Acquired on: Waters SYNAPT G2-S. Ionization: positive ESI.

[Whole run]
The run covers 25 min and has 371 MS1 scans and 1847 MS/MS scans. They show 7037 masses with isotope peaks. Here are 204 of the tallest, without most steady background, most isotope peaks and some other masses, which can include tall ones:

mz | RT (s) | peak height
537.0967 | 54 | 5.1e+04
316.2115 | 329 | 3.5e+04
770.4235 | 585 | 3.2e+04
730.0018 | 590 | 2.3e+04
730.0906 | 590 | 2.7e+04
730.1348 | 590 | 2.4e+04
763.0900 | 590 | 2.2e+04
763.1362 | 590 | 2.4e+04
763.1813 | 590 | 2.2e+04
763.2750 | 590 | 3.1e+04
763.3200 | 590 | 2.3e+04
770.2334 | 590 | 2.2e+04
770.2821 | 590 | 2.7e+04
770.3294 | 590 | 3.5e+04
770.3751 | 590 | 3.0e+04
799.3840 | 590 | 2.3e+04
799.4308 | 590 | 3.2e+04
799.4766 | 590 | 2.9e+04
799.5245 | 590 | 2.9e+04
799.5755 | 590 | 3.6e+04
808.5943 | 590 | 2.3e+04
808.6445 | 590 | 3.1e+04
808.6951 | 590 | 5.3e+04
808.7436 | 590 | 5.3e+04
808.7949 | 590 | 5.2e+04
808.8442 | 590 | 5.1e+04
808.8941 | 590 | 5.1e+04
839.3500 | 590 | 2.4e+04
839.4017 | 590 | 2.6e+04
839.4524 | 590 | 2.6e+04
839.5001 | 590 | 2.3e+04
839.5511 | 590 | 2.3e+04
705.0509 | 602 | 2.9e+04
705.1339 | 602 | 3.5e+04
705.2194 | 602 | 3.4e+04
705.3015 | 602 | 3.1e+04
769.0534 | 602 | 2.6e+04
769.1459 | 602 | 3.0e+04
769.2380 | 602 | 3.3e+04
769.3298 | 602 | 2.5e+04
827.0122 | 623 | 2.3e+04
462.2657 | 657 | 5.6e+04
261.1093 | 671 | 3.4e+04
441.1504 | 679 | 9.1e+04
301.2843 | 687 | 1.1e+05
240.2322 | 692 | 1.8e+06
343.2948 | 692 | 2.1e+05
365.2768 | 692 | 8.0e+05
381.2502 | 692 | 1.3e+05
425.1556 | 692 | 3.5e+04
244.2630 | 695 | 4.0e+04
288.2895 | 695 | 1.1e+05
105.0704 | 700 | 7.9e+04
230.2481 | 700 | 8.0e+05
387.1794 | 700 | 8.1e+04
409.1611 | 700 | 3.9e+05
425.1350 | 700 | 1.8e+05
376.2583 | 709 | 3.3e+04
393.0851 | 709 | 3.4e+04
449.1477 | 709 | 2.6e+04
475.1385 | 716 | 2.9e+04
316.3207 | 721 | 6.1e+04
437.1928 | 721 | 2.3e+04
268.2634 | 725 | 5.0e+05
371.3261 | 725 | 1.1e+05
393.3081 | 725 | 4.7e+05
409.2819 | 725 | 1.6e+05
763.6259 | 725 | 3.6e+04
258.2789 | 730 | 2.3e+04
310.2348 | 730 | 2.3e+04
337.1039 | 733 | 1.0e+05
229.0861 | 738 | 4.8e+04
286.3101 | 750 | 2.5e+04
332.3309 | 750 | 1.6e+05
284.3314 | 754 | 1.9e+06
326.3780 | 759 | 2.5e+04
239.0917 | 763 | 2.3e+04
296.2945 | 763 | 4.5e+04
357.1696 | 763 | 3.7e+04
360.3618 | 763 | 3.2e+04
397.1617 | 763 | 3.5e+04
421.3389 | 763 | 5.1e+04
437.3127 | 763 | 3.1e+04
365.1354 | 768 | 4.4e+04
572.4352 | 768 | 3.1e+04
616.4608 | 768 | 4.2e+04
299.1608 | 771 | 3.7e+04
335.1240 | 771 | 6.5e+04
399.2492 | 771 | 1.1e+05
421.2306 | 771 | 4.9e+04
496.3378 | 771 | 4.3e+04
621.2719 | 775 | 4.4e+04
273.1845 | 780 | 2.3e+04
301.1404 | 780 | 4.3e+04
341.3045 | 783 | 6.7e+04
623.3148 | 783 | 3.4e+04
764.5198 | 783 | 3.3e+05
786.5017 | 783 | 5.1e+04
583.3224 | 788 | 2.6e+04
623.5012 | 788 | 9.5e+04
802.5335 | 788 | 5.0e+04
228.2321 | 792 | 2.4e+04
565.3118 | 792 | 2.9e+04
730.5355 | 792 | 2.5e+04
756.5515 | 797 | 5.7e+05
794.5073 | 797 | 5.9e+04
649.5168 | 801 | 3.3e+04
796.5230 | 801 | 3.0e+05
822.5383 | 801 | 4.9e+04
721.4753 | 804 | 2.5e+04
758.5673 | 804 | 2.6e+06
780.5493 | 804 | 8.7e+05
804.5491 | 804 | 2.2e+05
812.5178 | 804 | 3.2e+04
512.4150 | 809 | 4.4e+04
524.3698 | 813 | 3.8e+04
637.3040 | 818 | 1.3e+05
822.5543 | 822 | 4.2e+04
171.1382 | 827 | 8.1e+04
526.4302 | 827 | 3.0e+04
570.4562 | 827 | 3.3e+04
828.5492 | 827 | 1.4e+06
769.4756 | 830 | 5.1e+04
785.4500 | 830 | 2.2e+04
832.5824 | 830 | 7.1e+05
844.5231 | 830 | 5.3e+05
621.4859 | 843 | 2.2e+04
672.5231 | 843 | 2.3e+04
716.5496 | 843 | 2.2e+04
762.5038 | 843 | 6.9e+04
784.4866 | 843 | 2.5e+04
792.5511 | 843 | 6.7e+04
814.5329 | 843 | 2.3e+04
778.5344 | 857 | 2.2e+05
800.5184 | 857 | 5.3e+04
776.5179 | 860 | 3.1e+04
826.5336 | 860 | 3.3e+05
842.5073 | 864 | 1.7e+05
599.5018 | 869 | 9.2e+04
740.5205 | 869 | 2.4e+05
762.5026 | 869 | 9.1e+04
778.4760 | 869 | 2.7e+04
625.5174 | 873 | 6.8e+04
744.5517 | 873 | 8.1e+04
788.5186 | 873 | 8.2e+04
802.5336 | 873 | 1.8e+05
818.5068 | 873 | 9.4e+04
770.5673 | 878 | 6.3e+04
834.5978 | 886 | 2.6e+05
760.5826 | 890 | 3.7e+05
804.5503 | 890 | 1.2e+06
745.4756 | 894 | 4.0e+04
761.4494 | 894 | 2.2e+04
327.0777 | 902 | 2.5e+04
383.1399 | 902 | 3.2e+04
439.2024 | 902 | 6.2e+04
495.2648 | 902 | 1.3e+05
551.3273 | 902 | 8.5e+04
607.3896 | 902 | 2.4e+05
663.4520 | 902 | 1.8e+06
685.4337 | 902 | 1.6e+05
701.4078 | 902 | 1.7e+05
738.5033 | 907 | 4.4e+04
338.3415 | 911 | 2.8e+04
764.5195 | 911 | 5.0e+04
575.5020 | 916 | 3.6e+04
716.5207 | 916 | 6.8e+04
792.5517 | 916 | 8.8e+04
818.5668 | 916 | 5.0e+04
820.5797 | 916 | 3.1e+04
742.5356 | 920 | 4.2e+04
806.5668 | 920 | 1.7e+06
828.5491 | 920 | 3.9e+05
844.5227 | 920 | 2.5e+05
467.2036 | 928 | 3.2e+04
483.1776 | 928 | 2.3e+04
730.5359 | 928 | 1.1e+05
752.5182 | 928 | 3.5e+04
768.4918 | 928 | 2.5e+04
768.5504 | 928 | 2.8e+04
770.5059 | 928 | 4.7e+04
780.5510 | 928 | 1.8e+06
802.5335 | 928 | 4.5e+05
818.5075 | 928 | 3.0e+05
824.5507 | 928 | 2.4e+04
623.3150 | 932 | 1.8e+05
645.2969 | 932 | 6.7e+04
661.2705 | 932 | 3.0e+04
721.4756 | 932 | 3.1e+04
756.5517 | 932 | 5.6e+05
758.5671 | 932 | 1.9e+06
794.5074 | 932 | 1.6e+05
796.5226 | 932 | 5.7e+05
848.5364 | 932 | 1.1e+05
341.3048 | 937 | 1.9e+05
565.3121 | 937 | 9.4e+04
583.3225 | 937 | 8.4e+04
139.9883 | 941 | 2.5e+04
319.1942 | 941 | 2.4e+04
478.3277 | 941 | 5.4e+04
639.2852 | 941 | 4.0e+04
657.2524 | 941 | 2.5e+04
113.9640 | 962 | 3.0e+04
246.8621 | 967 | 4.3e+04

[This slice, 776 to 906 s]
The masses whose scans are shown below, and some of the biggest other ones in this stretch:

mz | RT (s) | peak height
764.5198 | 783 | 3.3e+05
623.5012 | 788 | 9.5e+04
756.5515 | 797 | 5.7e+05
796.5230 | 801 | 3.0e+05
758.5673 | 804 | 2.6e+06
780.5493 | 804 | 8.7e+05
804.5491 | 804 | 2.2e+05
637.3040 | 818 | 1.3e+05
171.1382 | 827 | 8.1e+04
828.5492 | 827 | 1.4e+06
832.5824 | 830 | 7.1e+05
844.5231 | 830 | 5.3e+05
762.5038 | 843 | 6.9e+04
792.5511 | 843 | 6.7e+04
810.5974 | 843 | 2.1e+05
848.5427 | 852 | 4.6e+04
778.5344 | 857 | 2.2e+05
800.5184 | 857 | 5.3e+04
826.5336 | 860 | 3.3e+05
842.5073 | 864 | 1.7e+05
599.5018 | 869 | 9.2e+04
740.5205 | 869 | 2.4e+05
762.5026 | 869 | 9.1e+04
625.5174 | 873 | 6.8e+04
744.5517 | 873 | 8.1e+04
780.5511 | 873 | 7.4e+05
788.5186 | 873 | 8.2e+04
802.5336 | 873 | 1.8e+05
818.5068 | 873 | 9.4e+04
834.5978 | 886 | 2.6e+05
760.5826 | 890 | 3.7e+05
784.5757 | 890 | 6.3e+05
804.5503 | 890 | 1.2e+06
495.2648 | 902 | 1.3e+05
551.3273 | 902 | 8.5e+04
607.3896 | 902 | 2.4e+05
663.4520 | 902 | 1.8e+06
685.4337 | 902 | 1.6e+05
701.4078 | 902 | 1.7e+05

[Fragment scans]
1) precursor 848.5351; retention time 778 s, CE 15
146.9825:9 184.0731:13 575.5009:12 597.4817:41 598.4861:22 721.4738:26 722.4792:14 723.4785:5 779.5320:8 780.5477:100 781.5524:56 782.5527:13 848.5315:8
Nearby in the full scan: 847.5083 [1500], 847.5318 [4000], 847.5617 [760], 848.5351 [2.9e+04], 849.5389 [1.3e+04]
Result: Best ion formula, uncertain: C45H80NNaO10P+. This ion alone may not settle the call.

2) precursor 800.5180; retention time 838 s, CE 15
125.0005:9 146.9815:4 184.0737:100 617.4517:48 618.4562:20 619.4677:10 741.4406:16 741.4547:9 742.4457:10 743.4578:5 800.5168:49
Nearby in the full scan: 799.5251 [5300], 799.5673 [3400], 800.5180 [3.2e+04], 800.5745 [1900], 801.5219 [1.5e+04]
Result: The ion is C44H76NNaO8P+. Likely class: Glycerophospholipids.
Fragment ions:
- m/z 146.9815 C2H5NaO4P+
- m/z 742.4457 C40H66NNaO8P+
- m/z 800.5168 precursor

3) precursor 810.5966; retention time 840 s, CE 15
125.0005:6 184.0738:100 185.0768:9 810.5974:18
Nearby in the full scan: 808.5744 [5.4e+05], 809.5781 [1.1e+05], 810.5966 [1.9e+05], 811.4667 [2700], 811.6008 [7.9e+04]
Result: Likely formula C46H84NO8P ([M+H]+, ion C46H85NO8P+). Likely class: Glycerophospholipids.
Fragment ions:
- m/z 125.0005 C2H6O4P+
- m/z 184.0738 C5H15NO4P+
- m/z 810.5974 precursor

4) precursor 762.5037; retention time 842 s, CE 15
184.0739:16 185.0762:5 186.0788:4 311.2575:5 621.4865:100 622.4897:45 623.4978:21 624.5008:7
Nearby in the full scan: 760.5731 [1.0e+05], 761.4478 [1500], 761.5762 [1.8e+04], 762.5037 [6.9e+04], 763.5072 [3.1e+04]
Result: The ion is C43H73NO8P+.

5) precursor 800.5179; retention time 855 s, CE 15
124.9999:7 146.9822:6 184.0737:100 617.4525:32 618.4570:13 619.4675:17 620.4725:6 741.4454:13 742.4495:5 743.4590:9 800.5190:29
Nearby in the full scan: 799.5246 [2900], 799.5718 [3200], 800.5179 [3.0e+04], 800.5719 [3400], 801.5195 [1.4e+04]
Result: The ion is C44H76NNaO8P+. Likely class: Glycerophospholipids.
Fragment ions:
- m/z 146.9822 C2H5NaO4P+
- m/z 741.4454 C41H67NaO8P+
- m/z 743.4590 C41H69NaO8P+
- m/z 800.5190 precursor

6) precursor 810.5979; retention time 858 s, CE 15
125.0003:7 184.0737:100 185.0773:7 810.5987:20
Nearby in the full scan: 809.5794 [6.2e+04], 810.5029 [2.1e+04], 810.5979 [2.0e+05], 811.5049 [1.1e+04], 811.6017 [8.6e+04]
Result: [M+H]+ of PC 38:4, C46H84NO8P (rule-based lipid annotation). Only the total of carbons and double bonds is known.
Fragment ions:
- m/z 125.0003 C2H6O4P+
- m/z 184.0737 C5H15NO4P+
- m/z 810.5987 precursor

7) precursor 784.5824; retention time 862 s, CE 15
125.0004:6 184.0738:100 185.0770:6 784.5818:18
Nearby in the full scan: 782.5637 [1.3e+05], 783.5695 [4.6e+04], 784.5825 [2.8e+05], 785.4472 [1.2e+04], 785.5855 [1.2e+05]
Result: Likely formula C44H82NO8P ([M+H]+, ion C44H83NO8P+). Likely class: Glycerophospholipids.
Fragment ions:
- m/z 125.0004 C2H6O4P+
- m/z 184.0738 C5H15NO4P+
- m/z 784.5818 precursor

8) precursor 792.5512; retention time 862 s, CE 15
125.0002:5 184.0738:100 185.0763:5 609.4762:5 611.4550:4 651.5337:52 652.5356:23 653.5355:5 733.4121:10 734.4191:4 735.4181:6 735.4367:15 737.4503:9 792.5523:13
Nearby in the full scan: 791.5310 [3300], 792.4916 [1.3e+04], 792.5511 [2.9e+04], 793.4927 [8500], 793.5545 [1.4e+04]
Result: Best ion formula, uncertain: C45H79NO8P+. This spectrum alone may not be enough to confirm it.
Fragment ions:
- m/z 125.0002 C2H6O4P+
- m/z 184.0738 C5H15NO4P+
- m/z 792.5523 precursor

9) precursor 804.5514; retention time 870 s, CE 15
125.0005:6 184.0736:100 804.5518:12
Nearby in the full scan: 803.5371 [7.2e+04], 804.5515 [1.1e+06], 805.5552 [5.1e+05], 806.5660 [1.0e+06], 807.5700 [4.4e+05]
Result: Lipid PC 38:7 (C46H78NO8P, [M+H]+); chains and positions are not fixed.
Fragment ions:
- m/z 125.0005 C2H6O4P+
- m/z 184.0736 C5H15NO4P+
- m/z 804.5518 precursor

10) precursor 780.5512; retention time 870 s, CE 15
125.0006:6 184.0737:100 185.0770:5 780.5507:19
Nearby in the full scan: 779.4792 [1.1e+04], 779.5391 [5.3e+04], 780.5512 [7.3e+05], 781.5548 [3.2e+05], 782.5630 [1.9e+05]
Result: The ion is C42H80NNaO8P+. Likely class: Glycerophospholipids. This ion alone may not settle the call.

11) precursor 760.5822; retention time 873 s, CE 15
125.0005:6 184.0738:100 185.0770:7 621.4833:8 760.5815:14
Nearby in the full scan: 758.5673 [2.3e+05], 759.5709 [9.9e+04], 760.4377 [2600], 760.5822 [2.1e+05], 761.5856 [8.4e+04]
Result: [M+H]+ of PC 34:1, C42H82NO8P (rule-based lipid annotation).
Fragment ions:
- m/z 125.0005 C2H6O4P+
- m/z 184.0738 C5H15NO4P+
- m/z 621.4833 C34H70O7P+
- m/z 760.5815 precursor

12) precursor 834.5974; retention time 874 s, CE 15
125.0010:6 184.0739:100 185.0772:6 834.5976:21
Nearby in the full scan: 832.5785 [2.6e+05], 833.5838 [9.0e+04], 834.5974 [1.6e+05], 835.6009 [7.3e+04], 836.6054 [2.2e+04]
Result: [M+H]+ of PC 40:6, C48H84NO8P (rule-based lipid annotation). Only the total of carbons and double bonds is known.
Fragment ions:
- m/z 125.0010 C2H6O4P+
- m/z 184.0739 C5H15NO4P+
- m/z 834.5976 precursor

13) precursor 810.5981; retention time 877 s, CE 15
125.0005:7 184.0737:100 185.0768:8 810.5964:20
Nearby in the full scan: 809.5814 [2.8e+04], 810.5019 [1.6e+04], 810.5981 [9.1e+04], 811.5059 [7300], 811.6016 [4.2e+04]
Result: Likely formula C46H84NO8P ([M+H]+, ion C46H85NO8P+). Likely class: Glycerophospholipids.
Fragment ions:
- m/z 125.0005 C2H6O4P+
- m/z 184.0737 C5H15NO4P+
- m/z 810.5964 precursor

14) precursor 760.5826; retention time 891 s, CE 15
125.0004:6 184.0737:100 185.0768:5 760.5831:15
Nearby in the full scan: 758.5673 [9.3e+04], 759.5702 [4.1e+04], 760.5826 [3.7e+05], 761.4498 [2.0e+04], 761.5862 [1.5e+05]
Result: Likely formula C42H82NO8P ([M+H]+, ion C42H83NO8P+). Likely class: Glycerophospholipids.
Fragment ions:
- m/z 125.0004 C2H6O4P+
- m/z 184.0737 C5H15NO4P+
- m/z 760.5831 precursor

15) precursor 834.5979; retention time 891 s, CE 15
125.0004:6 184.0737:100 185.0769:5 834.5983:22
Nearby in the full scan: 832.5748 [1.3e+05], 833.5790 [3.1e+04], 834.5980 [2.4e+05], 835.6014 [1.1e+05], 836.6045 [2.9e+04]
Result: Lipid PC 40:6 (C48H84NO8P, [M+H]+); chains and positions are not fixed.
Fragment ions:
- m/z 125.0004 C2H6O4P+
- m/z 184.0737 C5H15NO4P+
- m/z 834.5983 precursor

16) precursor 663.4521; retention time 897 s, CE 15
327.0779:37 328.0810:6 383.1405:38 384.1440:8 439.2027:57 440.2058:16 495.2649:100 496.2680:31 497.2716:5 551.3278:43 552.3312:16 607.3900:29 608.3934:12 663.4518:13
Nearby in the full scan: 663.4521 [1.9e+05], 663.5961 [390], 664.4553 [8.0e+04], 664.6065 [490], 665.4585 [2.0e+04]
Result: C42H63O4P, seen as [M+H]+. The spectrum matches Tris(2,4-di-tert-butylphenyl)phosphate, CC(C)(C)c1ccc(OP(=O)(Oc2ccc(C(C)(C)C)cc2C(C)(C)C)Oc2ccc(C(C)(C)C)cc2C(C)(C)C)c(C(C)(C)C)c1 (MSI level 2). No standard was run, so an isomer is possible. Belongs to Organic acids and derivatives > Organic phosphoric acids and derivatives.
Fragment ions:
- m/z 327.0779 C18H16O4P+
- m/z 383.1405 C22H24O4P+
- m/z 439.2027 C26H32O4P+
- m/z 495.2649 C30H40O4P+
- m/z 551.3278 C34H48O4P+
- m/z 607.3900 C38H56O4P+
- m/z 663.4518 precursor

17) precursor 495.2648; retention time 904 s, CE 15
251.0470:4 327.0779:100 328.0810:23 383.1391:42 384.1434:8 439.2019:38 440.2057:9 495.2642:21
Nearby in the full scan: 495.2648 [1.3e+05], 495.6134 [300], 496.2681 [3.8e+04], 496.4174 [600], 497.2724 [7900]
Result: Appears at about the same time as scan 16, which has this ion among its fragments, so it may be a piece broken off in the ion source. Without that clue: The ion is C30H40O4P+.
Fragment ions:
- m/z 251.0470 C12H12O4P+
- m/z 327.0779 C18H16O4P+
- m/z 383.1391 C22H24O4P+
- m/z 439.2019 C26H32O4P+
- m/z 495.2642 precursor

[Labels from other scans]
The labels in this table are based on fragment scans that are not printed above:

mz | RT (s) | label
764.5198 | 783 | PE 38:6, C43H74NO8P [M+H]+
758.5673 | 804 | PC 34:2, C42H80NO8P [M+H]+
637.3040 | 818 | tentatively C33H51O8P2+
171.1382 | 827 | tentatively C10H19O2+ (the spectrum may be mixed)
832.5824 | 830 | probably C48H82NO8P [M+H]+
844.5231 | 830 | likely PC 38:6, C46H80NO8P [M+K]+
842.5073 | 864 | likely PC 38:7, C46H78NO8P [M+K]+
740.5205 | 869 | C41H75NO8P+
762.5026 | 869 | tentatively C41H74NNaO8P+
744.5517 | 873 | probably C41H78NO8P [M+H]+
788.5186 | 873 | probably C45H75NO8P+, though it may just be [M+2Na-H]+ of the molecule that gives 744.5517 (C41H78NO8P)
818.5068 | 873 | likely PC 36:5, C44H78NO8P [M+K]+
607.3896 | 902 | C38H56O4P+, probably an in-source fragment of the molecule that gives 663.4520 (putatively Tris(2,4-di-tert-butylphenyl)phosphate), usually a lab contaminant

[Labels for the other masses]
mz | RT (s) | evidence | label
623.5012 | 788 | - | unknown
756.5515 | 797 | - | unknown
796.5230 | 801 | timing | probably [M+K]+ of the molecule that gives 758.5673 (PC 34:2)
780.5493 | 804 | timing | probably [M+Na]+ of the molecule that gives 758.5673 (PC 34:2)
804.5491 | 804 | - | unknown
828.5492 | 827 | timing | probably [M+Na]+ of the molecule that gives 844.5231 (likely PC 38:6)
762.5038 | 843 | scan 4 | probably C43H73NO8P+
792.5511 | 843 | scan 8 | tentatively C45H79NO8P+
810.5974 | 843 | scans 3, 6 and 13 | PC 38:4, C46H84NO8P [M+H]+
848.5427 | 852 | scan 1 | tentatively C45H80NNaO10P+
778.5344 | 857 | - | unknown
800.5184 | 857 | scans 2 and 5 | C44H76NNaO8P+
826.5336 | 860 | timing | probably [M+Na]+ of the molecule that gives 842.5073 (likely PC 38:7)
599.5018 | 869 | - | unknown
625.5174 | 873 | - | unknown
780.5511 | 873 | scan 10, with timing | probably C42H80NNaO8P+, though it may just be [M+H]+ of the molecule that gives 818.5068 (likely PC 36:5)
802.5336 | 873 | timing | probably [M+Na]+ of the molecule that gives 818.5068 (likely PC 36:5)
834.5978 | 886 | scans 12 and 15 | PC 40:6, C48H84NO8P [M+H]+
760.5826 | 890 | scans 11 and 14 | PC 34:1, C42H82NO8P [M+H]+
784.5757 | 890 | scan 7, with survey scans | probably an isotope peak of 782.5676, and not the ion that its scan alone suggests
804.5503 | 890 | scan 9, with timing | PC 38:7, C46H78NO8P [M+H]+, though it may just be [M+2Na-H]+ of the molecule that gives 760.5826 (PC 34:1)
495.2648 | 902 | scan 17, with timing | C30H40O4P+, probably an in-source fragment of the molecule that gives 663.4520 (putatively Tris(2,4-di-tert-butylphenyl)phosphate), usually a lab contaminant
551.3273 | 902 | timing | probably an in-source fragment of the molecule that gives 663.4520 (putatively Tris(2,4-di-tert-butylphenyl)phosphate), usually a lab contaminant
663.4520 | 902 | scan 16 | putatively Tris(2,4-di-tert-butylphenyl)phosphate, C42H63O4P [M+H]+, usually a lab contaminant
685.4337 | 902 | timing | probably [M+Na]+ of the molecule that gives 663.4520 (putatively Tris(2,4-di-tert-butylphenyl)phosphate), usually a lab contaminant
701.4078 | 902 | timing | probably [M+K]+ of the molecule that gives 663.4520 (putatively Tris(2,4-di-tert-butylphenyl)phosphate), usually a lab contaminant

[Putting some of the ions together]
- At 804 s, 3 masses probably come from one molecule, PC 34:2 (C42H80NO8P): 758.5673 [M+H]+, 780.5493 [M+Na]+ and 796.5230 [M+K]+.
- At 830 s, 2 masses probably come from one molecule, likely PC 38:6 (C46H80NO8P): 844.5231 [M+K]+ and 828.5492 [M+Na]+.
- At 864 s, 2 masses probably come from one molecule, likely PC 38:7 (C46H78NO8P): 842.5073 [M+K]+ and 826.5336 [M+Na]+.
- At 873 s, 2 masses probably come from one molecule, likely PC 36:5 (C44H78NO8P): 818.5068 [M+K]+ and 802.5336 [M+Na]+.
- At 902 s, 6 masses probably come from one molecule, putatively Tris(2,4-di-tert-butylphenyl)phosphate (C42H63O4P), usually a lab contaminant: 663.4520 [M+H]+, 685.4337 [M+Na]+, 701.4078 [M+K]+, 495.2648 fragment, 551.3273 fragment and 607.3896 fragment.